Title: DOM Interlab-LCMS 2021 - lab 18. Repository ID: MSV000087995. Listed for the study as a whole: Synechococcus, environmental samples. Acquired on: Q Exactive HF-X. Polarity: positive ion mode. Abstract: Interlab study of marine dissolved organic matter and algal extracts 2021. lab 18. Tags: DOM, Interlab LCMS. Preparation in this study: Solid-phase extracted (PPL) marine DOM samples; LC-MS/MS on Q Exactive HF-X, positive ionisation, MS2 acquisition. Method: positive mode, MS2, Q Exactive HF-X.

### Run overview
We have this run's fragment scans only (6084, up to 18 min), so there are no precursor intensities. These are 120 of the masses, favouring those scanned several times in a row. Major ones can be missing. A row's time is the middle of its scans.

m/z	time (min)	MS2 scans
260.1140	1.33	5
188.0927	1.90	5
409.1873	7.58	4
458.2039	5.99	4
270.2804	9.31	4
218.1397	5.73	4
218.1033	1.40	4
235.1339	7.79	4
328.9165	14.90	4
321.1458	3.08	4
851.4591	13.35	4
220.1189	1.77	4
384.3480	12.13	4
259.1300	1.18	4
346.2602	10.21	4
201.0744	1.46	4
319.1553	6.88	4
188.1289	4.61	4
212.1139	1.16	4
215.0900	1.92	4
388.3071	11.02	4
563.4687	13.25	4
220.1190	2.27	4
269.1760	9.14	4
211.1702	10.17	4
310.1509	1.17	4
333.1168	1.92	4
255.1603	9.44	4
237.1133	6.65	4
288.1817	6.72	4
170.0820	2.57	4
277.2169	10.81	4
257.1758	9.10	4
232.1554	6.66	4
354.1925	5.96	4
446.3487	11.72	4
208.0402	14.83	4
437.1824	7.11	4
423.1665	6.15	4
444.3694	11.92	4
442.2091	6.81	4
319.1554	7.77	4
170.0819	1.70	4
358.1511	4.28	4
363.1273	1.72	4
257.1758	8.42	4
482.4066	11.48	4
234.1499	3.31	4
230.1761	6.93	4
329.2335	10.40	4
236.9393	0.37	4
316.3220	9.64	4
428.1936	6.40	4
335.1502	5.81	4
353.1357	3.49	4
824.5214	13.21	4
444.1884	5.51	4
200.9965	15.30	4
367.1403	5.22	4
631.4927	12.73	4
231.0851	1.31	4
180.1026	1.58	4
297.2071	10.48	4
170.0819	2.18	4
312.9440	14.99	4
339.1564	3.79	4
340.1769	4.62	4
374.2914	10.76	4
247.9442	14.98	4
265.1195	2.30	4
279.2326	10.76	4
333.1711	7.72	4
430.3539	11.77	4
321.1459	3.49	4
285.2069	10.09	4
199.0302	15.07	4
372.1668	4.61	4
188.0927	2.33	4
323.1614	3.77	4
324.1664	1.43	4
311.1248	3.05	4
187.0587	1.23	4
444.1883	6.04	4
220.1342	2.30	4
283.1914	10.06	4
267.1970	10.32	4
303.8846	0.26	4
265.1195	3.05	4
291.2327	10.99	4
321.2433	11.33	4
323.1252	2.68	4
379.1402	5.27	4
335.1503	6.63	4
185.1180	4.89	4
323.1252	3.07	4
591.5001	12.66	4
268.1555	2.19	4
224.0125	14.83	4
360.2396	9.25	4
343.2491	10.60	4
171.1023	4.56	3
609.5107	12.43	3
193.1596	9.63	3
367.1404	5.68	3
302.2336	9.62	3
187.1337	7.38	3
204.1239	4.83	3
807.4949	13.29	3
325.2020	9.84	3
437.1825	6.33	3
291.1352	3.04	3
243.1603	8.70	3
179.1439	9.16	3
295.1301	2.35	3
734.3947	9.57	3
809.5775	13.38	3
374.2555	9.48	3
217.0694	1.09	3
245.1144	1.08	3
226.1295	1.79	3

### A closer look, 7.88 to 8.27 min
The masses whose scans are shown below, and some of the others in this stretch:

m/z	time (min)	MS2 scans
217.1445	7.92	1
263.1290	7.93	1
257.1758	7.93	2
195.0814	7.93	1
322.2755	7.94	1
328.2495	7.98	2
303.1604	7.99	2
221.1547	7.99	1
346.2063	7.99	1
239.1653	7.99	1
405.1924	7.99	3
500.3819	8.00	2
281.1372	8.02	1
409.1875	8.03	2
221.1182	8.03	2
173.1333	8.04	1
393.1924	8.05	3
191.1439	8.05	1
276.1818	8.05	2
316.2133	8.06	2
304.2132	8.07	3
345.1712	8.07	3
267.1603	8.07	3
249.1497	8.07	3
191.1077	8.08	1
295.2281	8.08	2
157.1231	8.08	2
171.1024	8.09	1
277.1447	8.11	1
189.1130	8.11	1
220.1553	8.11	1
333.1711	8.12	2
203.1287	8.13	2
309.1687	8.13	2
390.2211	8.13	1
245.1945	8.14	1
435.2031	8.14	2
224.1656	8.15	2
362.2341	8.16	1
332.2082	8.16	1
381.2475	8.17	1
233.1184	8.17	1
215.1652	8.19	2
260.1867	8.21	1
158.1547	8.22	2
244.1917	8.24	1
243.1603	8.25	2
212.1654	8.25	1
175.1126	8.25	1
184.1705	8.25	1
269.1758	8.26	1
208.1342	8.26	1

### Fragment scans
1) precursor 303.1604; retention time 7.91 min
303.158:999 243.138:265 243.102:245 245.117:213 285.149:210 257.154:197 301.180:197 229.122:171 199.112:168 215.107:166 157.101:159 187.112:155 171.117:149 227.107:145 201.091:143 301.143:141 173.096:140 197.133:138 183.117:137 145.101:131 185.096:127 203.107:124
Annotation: Ion formula C18H23O4+; adduct and structure open.

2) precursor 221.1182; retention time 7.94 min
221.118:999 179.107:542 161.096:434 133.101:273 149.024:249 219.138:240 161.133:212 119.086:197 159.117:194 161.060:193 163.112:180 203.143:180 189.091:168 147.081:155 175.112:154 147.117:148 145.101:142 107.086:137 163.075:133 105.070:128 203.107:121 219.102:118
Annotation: Fragments: 179.107 C11H15O2+, 161.096 C11H13O+, 159.117 C12H15+, 149.024 C8H5O3+, 133.101 C10H13+, 119.086 C9H11+. Ion C13H17O3+, likely [M+H]+ of C13H16O3; structure open.

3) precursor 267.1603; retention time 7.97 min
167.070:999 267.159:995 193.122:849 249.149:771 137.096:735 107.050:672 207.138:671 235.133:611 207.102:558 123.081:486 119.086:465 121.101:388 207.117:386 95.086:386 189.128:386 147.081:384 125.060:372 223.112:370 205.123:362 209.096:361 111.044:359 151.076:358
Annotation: Fragment formulas: 193.122 C12H17O2+, 167.070 C9H11O3+. Ion formula C15H23O4+; adduct and structure open.

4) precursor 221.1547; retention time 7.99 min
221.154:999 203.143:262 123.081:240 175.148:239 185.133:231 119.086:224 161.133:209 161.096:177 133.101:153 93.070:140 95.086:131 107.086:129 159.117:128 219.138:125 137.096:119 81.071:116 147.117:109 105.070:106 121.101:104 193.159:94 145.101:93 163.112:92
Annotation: Peaks explained: 203.143 C14H19O+, 175.148 C13H19+, 123.081 C8H11O+. Ion formula C14H21O2+; adduct and structure open.

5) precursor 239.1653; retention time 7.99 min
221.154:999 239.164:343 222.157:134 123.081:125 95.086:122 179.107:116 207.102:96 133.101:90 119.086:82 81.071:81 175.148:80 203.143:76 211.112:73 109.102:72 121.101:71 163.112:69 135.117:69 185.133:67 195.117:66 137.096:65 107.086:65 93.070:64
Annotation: Fragments: 221.154 C14H21O2+, 179.107 C11H15O2+, 133.101 C10H13+, 123.081 C8H11O+, 119.086 C9H11+, 95.086 C7H11+. Ion formula C14H23O3+; adduct and structure open.

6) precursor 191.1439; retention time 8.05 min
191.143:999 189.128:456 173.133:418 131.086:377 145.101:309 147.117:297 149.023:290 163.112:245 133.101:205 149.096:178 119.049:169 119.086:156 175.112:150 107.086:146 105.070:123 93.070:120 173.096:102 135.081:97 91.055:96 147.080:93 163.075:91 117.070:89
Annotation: Ion formula C13H19O+; adduct and structure open.

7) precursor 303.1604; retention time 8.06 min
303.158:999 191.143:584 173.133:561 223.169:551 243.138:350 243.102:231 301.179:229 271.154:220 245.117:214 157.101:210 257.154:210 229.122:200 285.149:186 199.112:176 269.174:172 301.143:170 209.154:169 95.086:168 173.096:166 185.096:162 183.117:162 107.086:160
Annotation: Peaks explained: 243.138 C16H19O2+, 243.102 C15H15O3+, 191.143 C13H19O+, 173.133 C13H17+. Ion formula C18H23O4+; adduct and structure open.

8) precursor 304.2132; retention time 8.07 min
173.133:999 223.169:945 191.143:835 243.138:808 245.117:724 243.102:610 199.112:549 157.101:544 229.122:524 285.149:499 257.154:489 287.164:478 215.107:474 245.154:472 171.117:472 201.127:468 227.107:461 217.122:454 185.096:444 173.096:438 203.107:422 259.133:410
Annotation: Assigned product ions: 223.169 C14H23O2+, 191.143 C13H19O+, 173.133 C13H17+, 157.101 C12H13+. Best ion formula, uncertain: C15H30NO5+.

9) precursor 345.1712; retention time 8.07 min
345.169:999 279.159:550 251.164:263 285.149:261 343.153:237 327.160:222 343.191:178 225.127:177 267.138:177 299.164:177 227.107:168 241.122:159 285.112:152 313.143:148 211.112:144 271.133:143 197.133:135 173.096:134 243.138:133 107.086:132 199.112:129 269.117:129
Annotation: Assigned ions: 327.160 C20H23O4+, 285.149 C18H21O3+, 279.159 C16H23O4+, 225.127 C16H17O+. Ion formula C20H25O5+; adduct and structure open.

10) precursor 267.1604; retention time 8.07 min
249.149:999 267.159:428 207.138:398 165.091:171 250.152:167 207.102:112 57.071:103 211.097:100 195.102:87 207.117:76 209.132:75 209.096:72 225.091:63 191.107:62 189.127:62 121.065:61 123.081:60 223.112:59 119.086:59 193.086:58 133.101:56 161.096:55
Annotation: Peaks explained: 249.149 C15H21O3+, 207.138 C13H19O2+. Ion formula C15H23O4+; adduct and structure open.

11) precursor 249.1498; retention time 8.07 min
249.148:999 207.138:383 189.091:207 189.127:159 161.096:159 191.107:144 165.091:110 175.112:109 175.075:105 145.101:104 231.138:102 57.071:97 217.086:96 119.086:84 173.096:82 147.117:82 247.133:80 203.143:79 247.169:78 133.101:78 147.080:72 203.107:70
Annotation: Fragment formulas: 207.138 C13H19O2+, 189.127 C13H17O+, 189.091 C12H13O2+. Ion formula C15H21O3+; adduct and structure open.

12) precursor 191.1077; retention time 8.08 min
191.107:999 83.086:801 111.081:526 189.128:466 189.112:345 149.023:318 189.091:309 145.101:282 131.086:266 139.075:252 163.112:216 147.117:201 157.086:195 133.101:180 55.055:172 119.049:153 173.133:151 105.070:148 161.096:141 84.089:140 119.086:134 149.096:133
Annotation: Peaks explained: 111.081 C7H11O+, 83.086 C6H11+. Ion C12H15O2+, likely [M+H]+ of C12H14O2; structure open.

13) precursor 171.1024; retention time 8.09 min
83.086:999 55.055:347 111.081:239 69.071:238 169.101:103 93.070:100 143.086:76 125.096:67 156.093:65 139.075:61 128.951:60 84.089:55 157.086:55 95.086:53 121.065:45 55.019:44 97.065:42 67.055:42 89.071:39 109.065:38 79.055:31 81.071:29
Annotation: Peaks explained: 125.096 C8H13O+, 111.081 C7H11O+, 93.070 C7H9+, 83.086 C6H11+, 69.071 C5H9+, 55.055 C4H7+. Ion formula C9H15O3+; adduct and structure open.

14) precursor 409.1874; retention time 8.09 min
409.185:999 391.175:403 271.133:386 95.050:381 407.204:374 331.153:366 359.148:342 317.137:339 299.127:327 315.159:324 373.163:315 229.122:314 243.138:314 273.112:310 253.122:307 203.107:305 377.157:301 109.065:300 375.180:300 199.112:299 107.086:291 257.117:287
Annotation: Peaks explained: 391.175 C21H27O7+, 331.153 C19H23O5+, 271.133 C17H19O3+, 95.050 C6H7O+. Ion C21H29O8+, likely [M+H]+ of C21H28O8; structure open.

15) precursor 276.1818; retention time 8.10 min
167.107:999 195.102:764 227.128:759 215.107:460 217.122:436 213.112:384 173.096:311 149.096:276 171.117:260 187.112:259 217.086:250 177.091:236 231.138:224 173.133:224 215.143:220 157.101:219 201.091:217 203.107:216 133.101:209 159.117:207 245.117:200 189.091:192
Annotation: Fragment formulas: 227.128 C12H19O4+, 213.112 C11H17O4+, 195.102 C11H15O3+, 167.107 C10H15O2+. Ion C13H26NO5+, likely [M+NH4]+ of C13H22O5; structure open.

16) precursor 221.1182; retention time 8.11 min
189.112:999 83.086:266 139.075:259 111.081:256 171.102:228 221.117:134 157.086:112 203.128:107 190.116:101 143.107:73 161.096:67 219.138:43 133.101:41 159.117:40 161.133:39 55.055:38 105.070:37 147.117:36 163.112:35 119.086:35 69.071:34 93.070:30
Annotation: Fragment formulas: 139.075 C8H11O2+, 83.086 C6H11+. Ion formula C13H17O3+; adduct and structure open.

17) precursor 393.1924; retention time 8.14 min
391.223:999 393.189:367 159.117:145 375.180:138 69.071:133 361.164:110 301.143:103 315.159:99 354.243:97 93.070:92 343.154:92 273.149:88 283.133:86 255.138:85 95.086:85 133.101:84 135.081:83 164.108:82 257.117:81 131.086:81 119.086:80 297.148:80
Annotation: Fragments: 375.180 C21H27O6+, 159.117 C12H15+. Ion C21H29O7+, likely [M+H]+ of C21H28O7; structure open.

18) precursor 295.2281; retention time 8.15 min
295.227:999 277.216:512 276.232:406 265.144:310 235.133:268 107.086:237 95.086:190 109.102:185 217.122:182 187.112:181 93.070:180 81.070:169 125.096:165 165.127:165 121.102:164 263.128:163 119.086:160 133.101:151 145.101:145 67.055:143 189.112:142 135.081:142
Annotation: Assigned product ions: 277.216 C18H29O2+, 107.086 C8H11+. Ion formula C18H31O3+; adduct and structure open.

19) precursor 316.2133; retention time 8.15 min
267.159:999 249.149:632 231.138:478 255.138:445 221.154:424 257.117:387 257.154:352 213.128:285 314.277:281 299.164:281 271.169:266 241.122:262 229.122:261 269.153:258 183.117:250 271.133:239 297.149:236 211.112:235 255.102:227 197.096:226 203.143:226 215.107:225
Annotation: Assigned product ions: 267.159 C15H23O4+, 249.149 C15H21O3+. Ion C16H30NO5+, likely [M+NH4]+ of C16H26O5; structure open.

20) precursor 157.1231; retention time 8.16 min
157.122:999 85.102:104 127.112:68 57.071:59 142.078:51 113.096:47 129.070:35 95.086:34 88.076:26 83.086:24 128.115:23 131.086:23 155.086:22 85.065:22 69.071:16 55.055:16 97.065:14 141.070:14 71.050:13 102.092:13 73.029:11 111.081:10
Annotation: Fragments: 127.112 C8H15O+, 85.102 C6H13+, 57.071 C4H9+. Ion formula C9H17O2+; adduct and structure open.

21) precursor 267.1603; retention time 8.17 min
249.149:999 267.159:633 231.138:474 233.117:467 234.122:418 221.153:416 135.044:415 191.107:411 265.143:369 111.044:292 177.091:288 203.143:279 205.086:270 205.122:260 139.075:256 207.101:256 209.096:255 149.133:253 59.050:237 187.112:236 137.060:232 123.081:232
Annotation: Peaks explained: 249.149 C15H21O3+, 233.117 C14H17O3+, 231.138 C15H19O2+, 221.153 C14H21O2+, 191.107 C12H15O2+, 135.044 C8H7O2+. Ion formula C15H23O4+; adduct and structure open.

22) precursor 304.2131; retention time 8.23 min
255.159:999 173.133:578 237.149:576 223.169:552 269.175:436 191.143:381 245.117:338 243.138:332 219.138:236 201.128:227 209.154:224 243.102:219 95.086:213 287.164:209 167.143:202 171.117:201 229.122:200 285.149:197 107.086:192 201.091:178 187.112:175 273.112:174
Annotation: Assigned product ions: 255.159 C14H23O4+, 237.149 C14H21O3+, 223.169 C14H23O2+, 173.133 C13H17+. Ion C15H30NO5+, likely [M+NH4]+ of C15H26O5; structure open.

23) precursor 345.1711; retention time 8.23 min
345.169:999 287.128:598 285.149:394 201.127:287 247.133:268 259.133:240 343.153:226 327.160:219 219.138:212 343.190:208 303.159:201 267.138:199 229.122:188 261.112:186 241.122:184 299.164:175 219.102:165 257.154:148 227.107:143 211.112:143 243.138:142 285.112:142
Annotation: Assigned product ions: 287.128 C17H19O4+, 285.149 C18H21O3+. Ion formula C20H25O5+; adduct and structure open.

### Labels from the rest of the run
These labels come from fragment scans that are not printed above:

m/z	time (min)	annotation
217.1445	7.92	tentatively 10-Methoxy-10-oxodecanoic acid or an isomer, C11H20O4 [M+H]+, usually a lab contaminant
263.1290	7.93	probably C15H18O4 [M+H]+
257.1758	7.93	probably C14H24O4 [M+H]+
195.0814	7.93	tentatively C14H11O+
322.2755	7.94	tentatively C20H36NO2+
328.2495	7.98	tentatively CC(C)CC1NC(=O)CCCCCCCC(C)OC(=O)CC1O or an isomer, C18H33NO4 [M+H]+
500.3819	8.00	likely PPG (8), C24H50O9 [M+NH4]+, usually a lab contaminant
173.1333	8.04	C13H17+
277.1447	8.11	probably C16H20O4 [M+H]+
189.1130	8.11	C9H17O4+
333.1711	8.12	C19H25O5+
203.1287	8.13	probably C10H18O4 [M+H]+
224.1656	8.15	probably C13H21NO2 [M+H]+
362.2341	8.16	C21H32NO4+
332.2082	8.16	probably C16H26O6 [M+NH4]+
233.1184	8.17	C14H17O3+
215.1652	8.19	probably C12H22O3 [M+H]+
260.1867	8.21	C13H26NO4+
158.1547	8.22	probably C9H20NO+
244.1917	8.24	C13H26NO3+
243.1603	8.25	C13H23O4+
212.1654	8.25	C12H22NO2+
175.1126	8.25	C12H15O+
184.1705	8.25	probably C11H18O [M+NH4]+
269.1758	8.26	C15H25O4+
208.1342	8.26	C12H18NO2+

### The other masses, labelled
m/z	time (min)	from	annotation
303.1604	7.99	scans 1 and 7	C18H23O4+
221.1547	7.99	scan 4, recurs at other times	C14H21O2+ (perhaps background, or a peak's tail)
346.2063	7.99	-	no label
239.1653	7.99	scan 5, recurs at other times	C14H23O3+ (perhaps background, or a peak's tail)
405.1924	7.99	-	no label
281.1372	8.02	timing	probably [M+Na]+ of the molecule that gives 276.1818 (C13H22O5)
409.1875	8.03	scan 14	probably C21H28O8 [M+H]+
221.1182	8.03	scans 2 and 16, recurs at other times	probably C13H16O3 [M+H]+ (perhaps background, or a peak's tail)
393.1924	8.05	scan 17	probably C21H28O7 [M+H]+
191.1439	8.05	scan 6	C13H19O+
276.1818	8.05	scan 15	probably C13H22O5 [M+NH4]+
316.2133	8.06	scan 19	probably C16H26O5 [M+NH4]+
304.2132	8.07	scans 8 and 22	probably C15H26O5 [M+NH4]+
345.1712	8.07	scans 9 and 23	C20H25O5+
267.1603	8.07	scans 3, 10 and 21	C15H23O4+
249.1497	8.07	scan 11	C15H21O3+
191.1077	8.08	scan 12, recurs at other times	probably C12H14O2 [M+H]+ (perhaps background, or a peak's tail)
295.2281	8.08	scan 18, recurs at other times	C18H31O3+ (perhaps background, or a peak's tail)
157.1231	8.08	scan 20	C9H17O2+
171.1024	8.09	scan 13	C9H15O3+
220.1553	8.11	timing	probably [M+NH4]+ of the molecule that gives 203.1287 (C10H18O4)
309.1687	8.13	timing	probably [M+Na]+ of the molecule that gives 304.2132 (C15H26O5)
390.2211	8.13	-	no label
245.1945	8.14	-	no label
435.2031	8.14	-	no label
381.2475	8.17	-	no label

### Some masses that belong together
- At 8.05 min, 2 masses probably come from one molecule, C13H22O5: 276.1818 [M+NH4]+ and 281.1372 [M+Na]+.
- At 8.07 min, 2 masses probably come from one molecule, C15H26O5: 304.2132 [M+NH4]+ and 309.1687 [M+Na]+.
- At 8.13 min, 2 masses probably come from one molecule, C10H18O4: 203.1287 [M+H]+ and 220.1553 [M+NH4]+.